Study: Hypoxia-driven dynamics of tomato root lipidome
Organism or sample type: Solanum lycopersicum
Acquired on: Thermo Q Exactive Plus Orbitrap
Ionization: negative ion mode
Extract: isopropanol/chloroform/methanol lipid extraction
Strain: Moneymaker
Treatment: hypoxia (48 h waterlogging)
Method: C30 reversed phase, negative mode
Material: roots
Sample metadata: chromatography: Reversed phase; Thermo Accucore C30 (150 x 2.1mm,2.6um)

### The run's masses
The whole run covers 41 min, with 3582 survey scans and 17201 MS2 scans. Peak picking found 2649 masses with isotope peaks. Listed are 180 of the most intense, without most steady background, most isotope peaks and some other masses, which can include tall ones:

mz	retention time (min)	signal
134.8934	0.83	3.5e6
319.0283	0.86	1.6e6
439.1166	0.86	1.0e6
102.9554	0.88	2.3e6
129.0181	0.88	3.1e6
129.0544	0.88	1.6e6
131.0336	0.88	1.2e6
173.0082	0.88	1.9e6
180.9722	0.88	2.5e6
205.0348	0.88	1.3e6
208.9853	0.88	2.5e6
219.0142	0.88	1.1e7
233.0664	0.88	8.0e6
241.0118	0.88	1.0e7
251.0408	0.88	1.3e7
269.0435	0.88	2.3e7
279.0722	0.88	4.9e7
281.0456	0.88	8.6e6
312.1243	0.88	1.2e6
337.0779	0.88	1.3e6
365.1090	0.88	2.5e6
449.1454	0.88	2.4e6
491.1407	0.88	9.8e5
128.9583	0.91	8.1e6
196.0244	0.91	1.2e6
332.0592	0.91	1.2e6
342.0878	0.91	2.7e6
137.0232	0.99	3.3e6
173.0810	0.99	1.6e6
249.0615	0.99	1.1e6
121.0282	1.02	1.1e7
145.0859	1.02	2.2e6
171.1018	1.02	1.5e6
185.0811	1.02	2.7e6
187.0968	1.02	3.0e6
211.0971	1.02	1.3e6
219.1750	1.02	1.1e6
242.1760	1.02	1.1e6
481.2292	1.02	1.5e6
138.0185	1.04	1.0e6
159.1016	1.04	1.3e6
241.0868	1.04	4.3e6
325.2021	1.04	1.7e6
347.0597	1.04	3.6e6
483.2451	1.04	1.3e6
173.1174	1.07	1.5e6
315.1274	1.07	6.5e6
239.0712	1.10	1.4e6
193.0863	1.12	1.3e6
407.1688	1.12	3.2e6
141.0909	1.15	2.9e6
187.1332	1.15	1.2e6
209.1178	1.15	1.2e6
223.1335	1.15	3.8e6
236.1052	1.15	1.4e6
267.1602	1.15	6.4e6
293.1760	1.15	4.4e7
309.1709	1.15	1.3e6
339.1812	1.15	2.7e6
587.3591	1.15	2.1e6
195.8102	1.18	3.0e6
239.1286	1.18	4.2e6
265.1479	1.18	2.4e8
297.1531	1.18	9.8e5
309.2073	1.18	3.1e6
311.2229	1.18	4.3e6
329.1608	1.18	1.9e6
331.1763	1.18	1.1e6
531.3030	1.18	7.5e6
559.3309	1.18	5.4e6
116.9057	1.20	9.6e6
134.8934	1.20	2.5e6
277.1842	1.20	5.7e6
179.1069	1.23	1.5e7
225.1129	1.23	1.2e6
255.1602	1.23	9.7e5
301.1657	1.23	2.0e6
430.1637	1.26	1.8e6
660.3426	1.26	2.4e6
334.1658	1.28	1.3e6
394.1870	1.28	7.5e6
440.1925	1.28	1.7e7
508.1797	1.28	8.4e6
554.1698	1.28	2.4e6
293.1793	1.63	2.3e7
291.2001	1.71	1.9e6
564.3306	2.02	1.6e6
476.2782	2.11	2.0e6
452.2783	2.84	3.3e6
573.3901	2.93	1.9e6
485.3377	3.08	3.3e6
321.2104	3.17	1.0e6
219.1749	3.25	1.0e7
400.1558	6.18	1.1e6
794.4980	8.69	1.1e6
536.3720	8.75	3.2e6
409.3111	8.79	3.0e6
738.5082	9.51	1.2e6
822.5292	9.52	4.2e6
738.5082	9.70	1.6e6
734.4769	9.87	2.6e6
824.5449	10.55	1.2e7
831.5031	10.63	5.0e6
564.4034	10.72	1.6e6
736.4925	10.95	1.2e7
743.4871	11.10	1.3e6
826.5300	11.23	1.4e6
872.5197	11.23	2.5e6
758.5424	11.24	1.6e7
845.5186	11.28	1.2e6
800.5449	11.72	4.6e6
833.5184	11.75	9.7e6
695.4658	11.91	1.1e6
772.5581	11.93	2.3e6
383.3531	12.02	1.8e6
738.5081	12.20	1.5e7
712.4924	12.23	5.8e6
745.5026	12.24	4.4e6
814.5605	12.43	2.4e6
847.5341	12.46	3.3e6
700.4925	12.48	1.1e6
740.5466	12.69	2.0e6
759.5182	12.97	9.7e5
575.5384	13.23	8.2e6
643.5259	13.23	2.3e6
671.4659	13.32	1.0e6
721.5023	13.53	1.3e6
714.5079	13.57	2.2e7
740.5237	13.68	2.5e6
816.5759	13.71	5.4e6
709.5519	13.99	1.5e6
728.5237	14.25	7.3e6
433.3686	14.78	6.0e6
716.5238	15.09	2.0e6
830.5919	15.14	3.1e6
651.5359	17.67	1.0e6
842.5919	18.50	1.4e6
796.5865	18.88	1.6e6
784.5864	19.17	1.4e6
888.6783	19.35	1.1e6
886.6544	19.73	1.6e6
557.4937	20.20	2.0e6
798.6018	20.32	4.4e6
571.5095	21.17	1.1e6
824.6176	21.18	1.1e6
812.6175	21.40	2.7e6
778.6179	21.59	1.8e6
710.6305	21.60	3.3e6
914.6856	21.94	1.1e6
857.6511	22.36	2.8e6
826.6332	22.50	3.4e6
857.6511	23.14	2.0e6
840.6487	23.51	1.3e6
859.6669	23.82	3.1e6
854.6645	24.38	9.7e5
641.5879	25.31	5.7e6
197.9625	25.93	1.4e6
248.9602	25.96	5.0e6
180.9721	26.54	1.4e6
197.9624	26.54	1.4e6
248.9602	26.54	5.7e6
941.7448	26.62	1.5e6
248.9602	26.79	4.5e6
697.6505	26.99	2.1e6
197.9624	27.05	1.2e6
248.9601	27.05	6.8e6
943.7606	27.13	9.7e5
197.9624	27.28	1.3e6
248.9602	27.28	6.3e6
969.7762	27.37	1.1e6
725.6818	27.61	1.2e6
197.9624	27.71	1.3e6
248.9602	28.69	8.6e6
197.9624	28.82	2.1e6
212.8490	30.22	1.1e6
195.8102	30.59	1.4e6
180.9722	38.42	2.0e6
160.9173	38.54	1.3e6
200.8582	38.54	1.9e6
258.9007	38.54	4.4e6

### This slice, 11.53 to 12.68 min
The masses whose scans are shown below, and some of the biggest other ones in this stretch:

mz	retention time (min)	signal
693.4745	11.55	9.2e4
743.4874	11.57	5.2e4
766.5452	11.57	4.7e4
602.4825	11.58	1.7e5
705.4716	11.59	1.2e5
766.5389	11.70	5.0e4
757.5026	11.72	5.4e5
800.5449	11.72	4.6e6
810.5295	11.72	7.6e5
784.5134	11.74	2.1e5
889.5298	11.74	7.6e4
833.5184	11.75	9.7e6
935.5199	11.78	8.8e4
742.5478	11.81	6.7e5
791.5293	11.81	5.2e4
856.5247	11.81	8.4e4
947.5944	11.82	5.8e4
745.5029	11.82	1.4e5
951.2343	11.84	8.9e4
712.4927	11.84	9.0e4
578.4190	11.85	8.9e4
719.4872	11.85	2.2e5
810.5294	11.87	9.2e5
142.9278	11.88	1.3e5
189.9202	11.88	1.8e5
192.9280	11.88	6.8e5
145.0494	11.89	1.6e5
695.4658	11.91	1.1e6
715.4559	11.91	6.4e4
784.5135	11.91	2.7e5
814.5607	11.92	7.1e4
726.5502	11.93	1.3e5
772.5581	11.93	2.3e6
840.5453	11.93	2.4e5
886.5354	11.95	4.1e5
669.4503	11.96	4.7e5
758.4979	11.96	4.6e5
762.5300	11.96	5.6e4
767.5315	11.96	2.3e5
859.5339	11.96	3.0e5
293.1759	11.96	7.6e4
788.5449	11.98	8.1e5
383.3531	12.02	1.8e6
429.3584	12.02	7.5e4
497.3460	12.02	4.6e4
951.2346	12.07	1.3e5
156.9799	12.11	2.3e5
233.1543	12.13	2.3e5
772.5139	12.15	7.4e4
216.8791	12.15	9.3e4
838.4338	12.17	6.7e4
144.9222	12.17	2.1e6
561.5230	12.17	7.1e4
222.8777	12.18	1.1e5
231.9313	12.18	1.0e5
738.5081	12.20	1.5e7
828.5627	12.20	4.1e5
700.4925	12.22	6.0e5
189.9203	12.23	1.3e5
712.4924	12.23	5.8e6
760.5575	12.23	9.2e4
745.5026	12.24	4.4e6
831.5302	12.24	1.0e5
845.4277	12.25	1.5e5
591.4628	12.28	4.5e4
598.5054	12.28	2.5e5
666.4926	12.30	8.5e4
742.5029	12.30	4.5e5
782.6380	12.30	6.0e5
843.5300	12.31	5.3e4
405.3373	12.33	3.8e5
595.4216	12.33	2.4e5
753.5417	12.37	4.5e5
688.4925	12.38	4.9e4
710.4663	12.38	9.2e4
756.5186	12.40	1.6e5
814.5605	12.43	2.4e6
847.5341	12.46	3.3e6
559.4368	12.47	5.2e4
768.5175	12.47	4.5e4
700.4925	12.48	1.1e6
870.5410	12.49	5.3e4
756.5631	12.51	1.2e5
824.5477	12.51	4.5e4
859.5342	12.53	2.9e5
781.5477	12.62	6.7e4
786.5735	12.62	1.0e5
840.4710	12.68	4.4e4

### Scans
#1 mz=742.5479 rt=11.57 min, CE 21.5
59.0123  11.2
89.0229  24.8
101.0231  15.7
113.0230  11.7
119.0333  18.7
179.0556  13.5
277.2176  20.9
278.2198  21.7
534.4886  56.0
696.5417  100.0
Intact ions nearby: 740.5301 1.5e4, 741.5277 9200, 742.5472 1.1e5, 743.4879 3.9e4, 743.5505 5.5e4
Ion formula C41H76NO10-; adduct and structure open. (p = 0.98).
Fragment ions:
696.5417 C40H74NO8- loss of CH2O2
534.4886 C34H64NO3-
277.2176 C18H29O2-
179.0556 C6H11O6-

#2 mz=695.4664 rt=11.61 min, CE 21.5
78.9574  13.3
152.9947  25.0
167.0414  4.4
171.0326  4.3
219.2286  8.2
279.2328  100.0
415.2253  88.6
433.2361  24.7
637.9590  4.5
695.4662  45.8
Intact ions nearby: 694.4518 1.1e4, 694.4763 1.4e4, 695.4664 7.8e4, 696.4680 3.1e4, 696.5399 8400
The fragments point to phosphatidic acid: PA 18:2_18:2, C39H69O8P, [M-H]-. Double-bond positions are not determined.
Fragment ions:
695.4662 C39H68O8P- precursor
433.2361 C21H38O7P-
415.2253 C21H36O6P-
279.2328 C18H31O2-
152.9947 C3H6O5P-

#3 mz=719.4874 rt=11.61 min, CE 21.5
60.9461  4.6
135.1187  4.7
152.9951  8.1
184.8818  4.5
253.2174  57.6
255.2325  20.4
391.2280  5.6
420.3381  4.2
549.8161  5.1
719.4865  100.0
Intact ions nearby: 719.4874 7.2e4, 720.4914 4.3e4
Level 3: PG 16:0_16:1 | C38H73O10P | [M-H]-.
Fragment ions:
719.4865 C38H72O10P- precursor
391.2280 C26H31O3-
255.2325 C16H31O2-
253.2174 C16H29O2-
152.9951 C3H6O5P-
135.1187 C10H15-

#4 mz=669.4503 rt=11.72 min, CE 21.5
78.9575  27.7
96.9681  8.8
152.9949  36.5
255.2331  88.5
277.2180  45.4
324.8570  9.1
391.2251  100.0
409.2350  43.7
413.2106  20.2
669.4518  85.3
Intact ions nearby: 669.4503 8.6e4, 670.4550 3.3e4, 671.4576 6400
PA 16:0_18:3, C37H67O8P, [M-H]-; phosphatidic acid by its class-specific fragments.
Fragment ions:
669.4518 C37H66O8P- precursor
413.2106 C21H34O6P-
409.2350 C19H38O7P-
391.2251 C19H36O6P-
277.2180 C18H29O2-
255.2331 C16H31O2-
152.9949 C3H6O5P-

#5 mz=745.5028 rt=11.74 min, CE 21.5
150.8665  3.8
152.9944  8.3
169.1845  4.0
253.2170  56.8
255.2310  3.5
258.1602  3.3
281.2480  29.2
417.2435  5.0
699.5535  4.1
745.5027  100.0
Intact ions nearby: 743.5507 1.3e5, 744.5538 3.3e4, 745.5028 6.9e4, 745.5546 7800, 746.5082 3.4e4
PG 16:1_18:1, C40H75O10P, [M-H]-; phosphatidylglycerol (or its isomer BMP) by its class-specific fragments. Double-bond positions are not determined.
Fragment ions:
745.5027 C40H74O10P- precursor
281.2480 C18H33O2-
253.2170 C16H29O2-

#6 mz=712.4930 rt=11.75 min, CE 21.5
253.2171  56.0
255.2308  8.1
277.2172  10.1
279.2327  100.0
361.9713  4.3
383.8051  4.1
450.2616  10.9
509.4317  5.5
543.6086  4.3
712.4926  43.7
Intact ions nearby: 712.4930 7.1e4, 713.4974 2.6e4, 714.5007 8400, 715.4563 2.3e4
C39H71NO8P-; most likely C39H72NO8P as [M-H]-. No structure assigned. (p = 0.97). Class: Glycerophospholipids.
Fragment ions:
712.4926 C39H71NO8P- precursor
450.2616 C21H41NO7P-
279.2327 C18H31O2-
277.2172 C18H29O2-
253.2171 C16H29O2-

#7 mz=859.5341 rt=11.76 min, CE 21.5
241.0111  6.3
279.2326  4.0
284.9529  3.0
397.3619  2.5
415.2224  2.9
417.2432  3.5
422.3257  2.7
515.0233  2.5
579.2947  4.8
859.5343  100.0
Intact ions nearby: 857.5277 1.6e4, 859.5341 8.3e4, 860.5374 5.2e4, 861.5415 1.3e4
C45H80O13P-; most likely C45H81O13P as [M-H]-. No structure assigned. (p = 1.00).
Fragment ions:
859.5343 C45H80O13P- precursor
579.2947 C27H48O11P-
417.2432 C28H33O3-
279.2326 C18H31O2-
241.0111 C6H10O8P-

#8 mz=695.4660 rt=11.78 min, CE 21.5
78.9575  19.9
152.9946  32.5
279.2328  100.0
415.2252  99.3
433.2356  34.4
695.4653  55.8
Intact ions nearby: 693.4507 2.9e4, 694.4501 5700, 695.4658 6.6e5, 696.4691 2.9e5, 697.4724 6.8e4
phosphatidic acid; PA 18:2_18:2; C39H69O8P; [M-H]-. Double-bond positions are not determined.
Fragment ions:
695.4653 C39H68O8P- precursor
433.2356 C21H38O7P-
415.2252 C21H36O6P-
279.2328 C18H31O2-

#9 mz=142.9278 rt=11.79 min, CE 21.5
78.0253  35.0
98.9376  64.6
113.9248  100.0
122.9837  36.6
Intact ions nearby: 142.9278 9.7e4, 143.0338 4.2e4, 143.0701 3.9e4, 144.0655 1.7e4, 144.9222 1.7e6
Likely inorganic or metal-containing ion. (p = 0.65)

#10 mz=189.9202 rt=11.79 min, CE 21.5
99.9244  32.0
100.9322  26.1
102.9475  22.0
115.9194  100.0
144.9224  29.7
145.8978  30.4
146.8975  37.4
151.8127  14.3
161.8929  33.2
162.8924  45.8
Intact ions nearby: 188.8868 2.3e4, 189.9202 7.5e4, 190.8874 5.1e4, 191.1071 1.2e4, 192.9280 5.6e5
Likely inorganic or metal-containing ion. (p = 0.80)

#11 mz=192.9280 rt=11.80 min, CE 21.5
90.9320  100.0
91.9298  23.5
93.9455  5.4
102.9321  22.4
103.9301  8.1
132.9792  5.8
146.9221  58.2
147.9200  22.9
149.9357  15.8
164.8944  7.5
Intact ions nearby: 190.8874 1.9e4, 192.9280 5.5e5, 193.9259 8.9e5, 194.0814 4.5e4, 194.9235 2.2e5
Likely inorganic or metal-containing ion. (p = 0.80)

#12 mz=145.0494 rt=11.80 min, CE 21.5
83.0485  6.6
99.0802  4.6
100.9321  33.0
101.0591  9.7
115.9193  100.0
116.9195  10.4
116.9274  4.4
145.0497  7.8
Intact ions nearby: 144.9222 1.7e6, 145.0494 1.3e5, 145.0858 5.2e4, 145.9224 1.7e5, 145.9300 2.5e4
Likely inorganic or metal-containing ion. (p = 0.80) The spectrum may be mixed.

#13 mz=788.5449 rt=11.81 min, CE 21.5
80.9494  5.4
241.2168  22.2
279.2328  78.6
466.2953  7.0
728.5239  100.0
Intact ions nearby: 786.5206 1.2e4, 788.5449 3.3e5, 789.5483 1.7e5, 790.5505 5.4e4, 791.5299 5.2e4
PC 15:0_18:2, C41H78NO8P, [M+HCOO]-; phosphatidylcholine by its class-specific fragments.
Fragment ions:
728.5239 C40H75NO8P- loss of C2H4O2
279.2328 C18H31O2-
241.2168 C15H29O2-

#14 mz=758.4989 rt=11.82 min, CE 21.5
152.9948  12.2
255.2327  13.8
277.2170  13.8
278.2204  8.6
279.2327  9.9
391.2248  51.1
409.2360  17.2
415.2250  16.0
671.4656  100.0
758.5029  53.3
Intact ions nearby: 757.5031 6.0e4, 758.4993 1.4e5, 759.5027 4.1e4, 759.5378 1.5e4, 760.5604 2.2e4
[M-H]- of C40H74NO10P. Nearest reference: PS 16:0_18:2; the fit is partial.
Fragment ions:
758.5029 C40H73NO10P- precursor
671.4656 C37H68O8P- loss of C3H5NO2
415.2250 C21H36O6P-
409.2360 C19H38O7P-
391.2248 C19H36O6P-
279.2327 C18H31O2-
255.2327 C16H31O2-
152.9948 C3H6O5P-

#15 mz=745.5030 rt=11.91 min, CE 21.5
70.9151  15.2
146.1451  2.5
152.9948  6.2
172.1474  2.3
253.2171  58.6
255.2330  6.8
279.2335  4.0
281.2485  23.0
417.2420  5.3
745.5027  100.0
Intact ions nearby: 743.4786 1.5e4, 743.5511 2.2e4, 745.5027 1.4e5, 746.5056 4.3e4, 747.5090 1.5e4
phosphatidylglycerol (or its isomer BMP); PG 16:1_18:1; C40H75O10P; [M-H]-. Double-bond positions are not determined.
Fragment ions:
745.5027 C40H74O10P- precursor
417.2420 C21H38O6P-
281.2485 C18H33O2-
279.2335 C18H31O2-
255.2330 C16H31O2-
253.2171 C16H29O2-
152.9948 C3H6O5P-

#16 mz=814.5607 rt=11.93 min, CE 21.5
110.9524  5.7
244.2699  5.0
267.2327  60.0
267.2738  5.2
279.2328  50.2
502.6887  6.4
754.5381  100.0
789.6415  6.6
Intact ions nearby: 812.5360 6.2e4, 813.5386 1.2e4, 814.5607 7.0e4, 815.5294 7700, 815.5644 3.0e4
PC 17:1_18:2, C43H80NO8P, [M+HCOO]-; phosphatidylcholine by its class-specific fragments.
Fragment ions:
754.5381 C42H77NO8P- loss of C2H4O2
279.2328 C18H31O2-
267.2327 C17H31O2-

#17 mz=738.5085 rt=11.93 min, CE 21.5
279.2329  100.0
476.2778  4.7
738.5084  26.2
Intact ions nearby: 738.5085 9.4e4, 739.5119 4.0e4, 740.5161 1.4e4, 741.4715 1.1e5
phosphatidylethanolamine; PE 18:2_18:2; C41H74NO8P; [M-H]-. Chain lengths come from the fragments; sn-positions and double-bond positions are open.
Fragment ions:
738.5084 C41H73NO8P- precursor
476.2778 C23H43NO7P-
279.2329 C18H31O2-

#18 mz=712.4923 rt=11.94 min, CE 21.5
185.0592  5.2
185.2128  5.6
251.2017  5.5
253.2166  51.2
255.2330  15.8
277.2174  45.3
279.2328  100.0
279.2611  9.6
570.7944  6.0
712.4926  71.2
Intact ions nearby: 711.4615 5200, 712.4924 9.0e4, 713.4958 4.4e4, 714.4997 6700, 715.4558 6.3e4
C39H71NO8P-; most likely C39H72NO8P as [M-H]-. No structure assigned. (p = 0.95). Class: Glycerophospholipids.
Fragment ions:
712.4926 C39H71NO8P- precursor
279.2328 C18H31O2-
277.2174 C18H29O2-
255.2330 C16H31O2-
253.2166 C16H29O2-
251.2017 C16H27O2-
185.0592 C5H14O5P-

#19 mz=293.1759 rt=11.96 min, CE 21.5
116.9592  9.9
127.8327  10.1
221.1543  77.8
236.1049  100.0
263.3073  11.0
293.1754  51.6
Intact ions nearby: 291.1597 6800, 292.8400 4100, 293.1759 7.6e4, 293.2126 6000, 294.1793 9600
Ion formula C17H25O4-; adduct and structure open. (p = 0.92).
Fragment ions:
293.1754 C17H25O4- precursor
236.1049 C13H16O4-•
221.1543 C14H21O2- loss of C3H4O2

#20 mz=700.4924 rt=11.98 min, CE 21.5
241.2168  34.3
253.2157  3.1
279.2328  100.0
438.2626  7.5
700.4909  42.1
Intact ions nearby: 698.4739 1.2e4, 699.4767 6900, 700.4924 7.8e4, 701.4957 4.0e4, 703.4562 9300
Lipid: PE 15:0_18:2 (C38H72NO8P, [M-H]-).
Fragment ions:
700.4909 C38H71NO8P- precursor
438.2626 C20H41NO7P-
279.2328 C18H31O2-
241.2168 C15H29O2-

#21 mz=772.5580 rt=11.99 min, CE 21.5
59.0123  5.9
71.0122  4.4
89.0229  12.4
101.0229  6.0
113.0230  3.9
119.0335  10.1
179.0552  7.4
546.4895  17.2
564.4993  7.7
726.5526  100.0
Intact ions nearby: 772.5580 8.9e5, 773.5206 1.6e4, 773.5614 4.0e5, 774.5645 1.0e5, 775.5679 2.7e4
Ion formula C42H78NO11-; adduct and structure open. (p = 0.98).
Fragment ions:
726.5526 C41H76NO9- loss of CH2O2
564.4993 C35H66NO4-
546.4895 C35H64NO3-
179.0552 C6H11O6-

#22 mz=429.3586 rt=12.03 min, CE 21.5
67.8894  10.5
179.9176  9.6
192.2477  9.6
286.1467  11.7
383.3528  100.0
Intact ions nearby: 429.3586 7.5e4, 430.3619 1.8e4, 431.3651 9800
Ion formula C25H49O5-; adduct and structure open. (p = 0.96).
Fragment ions:
383.3528 C24H47O3- loss of CH2O2

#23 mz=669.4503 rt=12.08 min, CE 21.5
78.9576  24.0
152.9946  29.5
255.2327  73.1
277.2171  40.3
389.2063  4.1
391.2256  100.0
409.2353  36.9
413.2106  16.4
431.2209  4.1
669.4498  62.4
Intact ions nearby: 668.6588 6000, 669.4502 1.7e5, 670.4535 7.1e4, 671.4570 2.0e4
phosphatidic acid; PA 16:0_18:3; C37H67O8P; [M-H]-. Chain lengths come from the fragments; sn-positions and double-bond positions are open.
Fragment ions:
669.4498 C37H66O8P- precursor
431.2209 C21H36O7P-
413.2106 C21H34O6P-
409.2353 C19H38O7P-
391.2256 C19H36O6P-
277.2171 C18H29O2-
255.2327 C16H31O2-

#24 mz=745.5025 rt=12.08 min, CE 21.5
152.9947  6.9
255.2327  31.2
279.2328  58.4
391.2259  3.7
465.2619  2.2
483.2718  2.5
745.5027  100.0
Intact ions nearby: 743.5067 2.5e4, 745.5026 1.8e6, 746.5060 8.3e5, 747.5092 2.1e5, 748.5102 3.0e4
Fragments are those of a phosphatidylglycerol (or its isomer BMP). Mass fits PG 16:0_18:2, C40H75O10P, as [M-H]-.
Fragment ions:
745.5027 C40H74O10P- precursor
483.2718 C22H44O9P-
391.2259 C19H36O6P-
279.2328 C18H31O2-
255.2327 C16H31O2-

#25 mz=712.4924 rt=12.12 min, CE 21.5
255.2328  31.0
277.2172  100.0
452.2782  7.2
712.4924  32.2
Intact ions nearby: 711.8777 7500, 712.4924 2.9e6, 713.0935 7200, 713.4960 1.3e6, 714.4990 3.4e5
Level 3: PE 16:0_18:3 | C39H72NO8P | [M-H]-.
Fragment ions:
712.4924 C39H71NO8P- precursor
452.2782 C21H43NO7P-
277.2172 C18H29O2-
255.2328 C16H31O2-

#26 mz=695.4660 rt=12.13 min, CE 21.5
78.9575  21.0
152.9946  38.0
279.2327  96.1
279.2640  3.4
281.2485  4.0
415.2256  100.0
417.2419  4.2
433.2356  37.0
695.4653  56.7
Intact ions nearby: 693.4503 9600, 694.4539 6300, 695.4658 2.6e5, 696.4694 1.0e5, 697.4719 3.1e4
Level 3: PA 18:2_18:2 | C39H69O8P | [M-H]-. Chain lengths come from the fragments; sn-positions and double-bond positions are open.
Fragment ions:
695.4653 C39H68O8P- precursor
433.2356 C21H38O7P-
417.2419 C21H38O6P-
415.2256 C21H36O6P-
279.2327 C18H31O2-

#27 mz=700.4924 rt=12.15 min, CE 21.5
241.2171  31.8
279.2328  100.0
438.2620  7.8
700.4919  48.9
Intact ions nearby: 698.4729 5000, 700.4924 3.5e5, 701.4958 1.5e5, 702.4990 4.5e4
Level 3: PE 15:0_18:2 | C38H72NO8P | [M-H]-. Double-bond positions are not determined.
Fragment ions:
700.4919 C38H71NO8P- precursor
438.2620 C20H41NO7P-
279.2328 C18H31O2-
241.2171 C15H29O2-

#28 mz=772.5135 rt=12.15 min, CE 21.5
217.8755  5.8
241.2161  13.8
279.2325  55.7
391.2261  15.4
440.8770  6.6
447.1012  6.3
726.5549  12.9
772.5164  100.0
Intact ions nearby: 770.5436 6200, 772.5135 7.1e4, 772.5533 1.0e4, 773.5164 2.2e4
C41H75NO10P-; most likely C41H76NO10P as [M-H]-. No structure assigned. (p = 0.81).
Fragment ions:
772.5164 C41H75NO10P- precursor
391.2261 C19H36O6P-
279.2325 C18H31O2-

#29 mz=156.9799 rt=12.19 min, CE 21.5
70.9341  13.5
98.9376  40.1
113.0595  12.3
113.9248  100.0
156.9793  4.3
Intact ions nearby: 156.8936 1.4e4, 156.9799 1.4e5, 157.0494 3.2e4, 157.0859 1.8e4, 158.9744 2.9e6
Likely inorganic or metal-containing ion. (p = 0.80)

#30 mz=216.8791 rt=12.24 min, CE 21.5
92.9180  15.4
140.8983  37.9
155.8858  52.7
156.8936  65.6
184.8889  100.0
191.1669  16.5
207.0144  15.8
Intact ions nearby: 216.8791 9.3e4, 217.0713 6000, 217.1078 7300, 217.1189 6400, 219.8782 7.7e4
Likely inorganic or metal-containing ion. (p = 0.80)

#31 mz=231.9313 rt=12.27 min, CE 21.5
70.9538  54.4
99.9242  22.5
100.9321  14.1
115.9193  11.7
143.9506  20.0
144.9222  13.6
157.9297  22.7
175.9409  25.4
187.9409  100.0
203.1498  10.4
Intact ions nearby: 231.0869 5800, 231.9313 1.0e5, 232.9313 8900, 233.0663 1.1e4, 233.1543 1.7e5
Likely inorganic or metal-containing ion. (p = 0.80)

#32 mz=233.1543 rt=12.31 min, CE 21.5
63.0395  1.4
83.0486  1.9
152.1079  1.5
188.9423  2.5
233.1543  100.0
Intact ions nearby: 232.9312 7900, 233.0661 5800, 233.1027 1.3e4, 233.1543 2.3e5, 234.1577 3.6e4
Ion formula probably C15H21O2-. This scan alone may not settle the call.

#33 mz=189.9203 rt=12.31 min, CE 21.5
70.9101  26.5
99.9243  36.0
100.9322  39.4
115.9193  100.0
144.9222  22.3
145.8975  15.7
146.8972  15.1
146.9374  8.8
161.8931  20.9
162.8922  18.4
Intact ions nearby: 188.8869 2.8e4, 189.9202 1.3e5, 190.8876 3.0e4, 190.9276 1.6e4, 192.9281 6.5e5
Likely inorganic or metal-containing ion. (p = 0.80)

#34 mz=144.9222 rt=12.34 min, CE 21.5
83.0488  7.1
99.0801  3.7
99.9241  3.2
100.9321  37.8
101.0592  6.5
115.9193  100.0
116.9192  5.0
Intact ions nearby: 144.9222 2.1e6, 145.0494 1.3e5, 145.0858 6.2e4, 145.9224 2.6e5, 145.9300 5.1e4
Likely inorganic or metal-containing ion. (p = 0.80)

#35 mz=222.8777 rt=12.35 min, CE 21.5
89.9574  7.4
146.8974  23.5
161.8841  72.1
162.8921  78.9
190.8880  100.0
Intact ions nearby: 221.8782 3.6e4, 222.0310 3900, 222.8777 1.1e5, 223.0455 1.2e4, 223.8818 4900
Likely inorganic or metal-containing ion. (p = 0.80)

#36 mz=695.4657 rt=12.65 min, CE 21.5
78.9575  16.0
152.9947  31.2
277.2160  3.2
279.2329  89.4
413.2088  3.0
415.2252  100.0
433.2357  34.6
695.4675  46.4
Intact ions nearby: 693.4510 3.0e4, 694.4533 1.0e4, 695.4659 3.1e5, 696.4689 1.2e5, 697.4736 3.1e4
Level 3: PA 18:2_18:2 | C39H69O8P | [M-H]-. Chain lengths come from the fragments; sn-positions and double-bond positions are open.
Fragment ions:
695.4675 C39H68O8P- precursor
433.2357 C21H38O7P-
415.2252 C21H36O6P-
279.2329 C18H31O2-

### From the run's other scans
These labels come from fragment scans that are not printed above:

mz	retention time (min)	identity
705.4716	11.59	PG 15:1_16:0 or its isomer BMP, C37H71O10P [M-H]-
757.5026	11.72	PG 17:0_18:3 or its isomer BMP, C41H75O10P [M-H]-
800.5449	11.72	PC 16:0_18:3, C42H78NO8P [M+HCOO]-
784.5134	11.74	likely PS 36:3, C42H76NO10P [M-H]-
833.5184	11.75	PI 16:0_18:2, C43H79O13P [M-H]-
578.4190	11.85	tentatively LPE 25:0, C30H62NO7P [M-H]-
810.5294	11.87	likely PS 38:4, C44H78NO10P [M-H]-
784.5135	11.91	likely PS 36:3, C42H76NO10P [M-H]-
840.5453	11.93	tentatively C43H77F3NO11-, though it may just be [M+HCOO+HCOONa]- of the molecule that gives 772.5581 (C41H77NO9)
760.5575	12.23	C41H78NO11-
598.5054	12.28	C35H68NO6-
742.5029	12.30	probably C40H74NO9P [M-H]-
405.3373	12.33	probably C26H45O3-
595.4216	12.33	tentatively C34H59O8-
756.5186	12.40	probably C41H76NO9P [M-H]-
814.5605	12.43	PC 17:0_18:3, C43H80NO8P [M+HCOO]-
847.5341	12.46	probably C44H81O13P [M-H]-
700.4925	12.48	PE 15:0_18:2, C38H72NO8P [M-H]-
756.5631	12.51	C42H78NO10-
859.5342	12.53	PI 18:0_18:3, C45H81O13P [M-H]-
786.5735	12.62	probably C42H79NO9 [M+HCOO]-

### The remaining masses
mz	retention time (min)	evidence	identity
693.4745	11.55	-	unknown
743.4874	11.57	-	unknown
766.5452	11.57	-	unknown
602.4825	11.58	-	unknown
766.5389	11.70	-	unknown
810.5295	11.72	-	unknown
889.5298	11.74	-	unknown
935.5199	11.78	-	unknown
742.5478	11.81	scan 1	C41H76NO10-
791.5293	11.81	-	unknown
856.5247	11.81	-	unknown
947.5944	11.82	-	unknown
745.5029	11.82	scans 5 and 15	PG 16:1_18:1 or its isomer BMP, C40H75O10P [M-H]-
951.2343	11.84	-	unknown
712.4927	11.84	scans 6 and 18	probably C39H72NO8P [M-H]-
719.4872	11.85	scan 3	PG 16:0_16:1 or its isomer BMP, C38H73O10P [M-H]-
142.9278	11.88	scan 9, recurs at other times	probably an inorganic or metal-containing ion (perhaps background, or a peak's tail)
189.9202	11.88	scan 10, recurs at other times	probably an inorganic or metal-containing ion (perhaps background, or a peak's tail)
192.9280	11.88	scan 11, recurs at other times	probably an inorganic or metal-containing ion (perhaps background, or a peak's tail)
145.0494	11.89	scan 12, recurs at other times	probably an inorganic or metal-containing ion (perhaps background, or a peak's tail)
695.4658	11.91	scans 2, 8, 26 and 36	PA 18:2_18:2, C39H69O8P [M-H]-
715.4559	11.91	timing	probably [M+HCOO]- of the molecule that gives 669.4503 (PA 16:0_18:3)
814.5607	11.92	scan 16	PC 17:1_18:2, C43H80NO8P [M+HCOO]-
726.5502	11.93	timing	probably [M-H]- of the molecule that gives 772.5581 (C41H77NO9)
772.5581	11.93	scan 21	C42H78NO11-, which with 726.5502 and 762.5300 fits [M+HCOO]- of C41H77NO9
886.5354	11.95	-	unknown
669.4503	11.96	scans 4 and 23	PA 16:0_18:3, C37H67O8P [M-H]-
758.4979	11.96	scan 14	tentatively PS 16:0_18:2 or an isomer, C40H74NO10P [M-H]-
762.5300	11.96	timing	probably [M+Cl]- of the molecule that gives 772.5581 (C41H77NO9)
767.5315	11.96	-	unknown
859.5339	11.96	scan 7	probably C45H81O13P [M-H]-
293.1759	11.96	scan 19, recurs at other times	C17H25O4- (perhaps background, or a peak's tail)
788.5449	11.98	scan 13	PC 15:0_18:2, C41H78NO8P [M+HCOO]-
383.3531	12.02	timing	probably [M-H]- of the molecule that gives 429.3584 (C24H48O3)
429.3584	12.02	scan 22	C25H49O5-, which with 383.3531 and 497.3460 fits [M+HCOO]- of C24H48O3
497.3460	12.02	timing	probably [M+HCOO+HCOONa]- of the molecule that gives 429.3584 (C24H48O3)
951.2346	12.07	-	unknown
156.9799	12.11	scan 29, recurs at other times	probably an inorganic or metal-containing ion (perhaps background, or a peak's tail)
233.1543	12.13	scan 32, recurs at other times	tentatively C15H21O2- (perhaps background, or a peak's tail)
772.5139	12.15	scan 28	probably C41H76NO10P [M-H]-
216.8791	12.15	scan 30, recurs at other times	probably an inorganic or metal-containing ion (perhaps background, or a peak's tail)
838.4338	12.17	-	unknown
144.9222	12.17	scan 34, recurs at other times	probably an inorganic or metal-containing ion (perhaps background, or a peak's tail)
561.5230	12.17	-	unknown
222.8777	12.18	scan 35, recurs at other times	probably an inorganic or metal-containing ion (perhaps background, or a peak's tail)
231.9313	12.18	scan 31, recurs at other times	probably an inorganic or metal-containing ion (perhaps background, or a peak's tail)
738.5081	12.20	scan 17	PE 18:2_18:2, C41H74NO8P [M-H]-
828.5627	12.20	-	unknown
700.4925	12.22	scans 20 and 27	PE 15:0_18:2, C38H72NO8P [M-H]-
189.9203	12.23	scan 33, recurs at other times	probably an inorganic or metal-containing ion (perhaps background, or a peak's tail)
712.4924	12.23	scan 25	PE 16:0_18:3, C39H72NO8P [M-H]-
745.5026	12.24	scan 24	PG 16:0_18:2 or its isomer BMP, C40H75O10P [M-H]-
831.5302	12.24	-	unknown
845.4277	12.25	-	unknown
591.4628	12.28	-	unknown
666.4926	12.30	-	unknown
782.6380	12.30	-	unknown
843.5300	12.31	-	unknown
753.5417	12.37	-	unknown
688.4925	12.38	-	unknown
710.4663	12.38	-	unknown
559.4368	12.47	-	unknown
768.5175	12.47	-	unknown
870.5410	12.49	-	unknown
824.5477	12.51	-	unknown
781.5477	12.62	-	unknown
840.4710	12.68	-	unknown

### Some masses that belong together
- At 11.93 min, 3 masses probably come from one molecule, C41H77NO9: 772.5581 [M+HCOO]-, 726.5502 [M-H]- and 762.5300 [M+Cl]-.
- At 11.96 min, 2 masses probably come from one molecule, PA 16:0_18:3 (C37H67O8P): 669.4503 [M-H]- and 715.4559 [M+HCOO]-.
- At 12.02 min, 3 masses probably come from one molecule, C24H48O3: 429.3584 [M+HCOO]-, 383.3531 [M-H]- and 497.3460 [M+HCOO+HCOONa]-.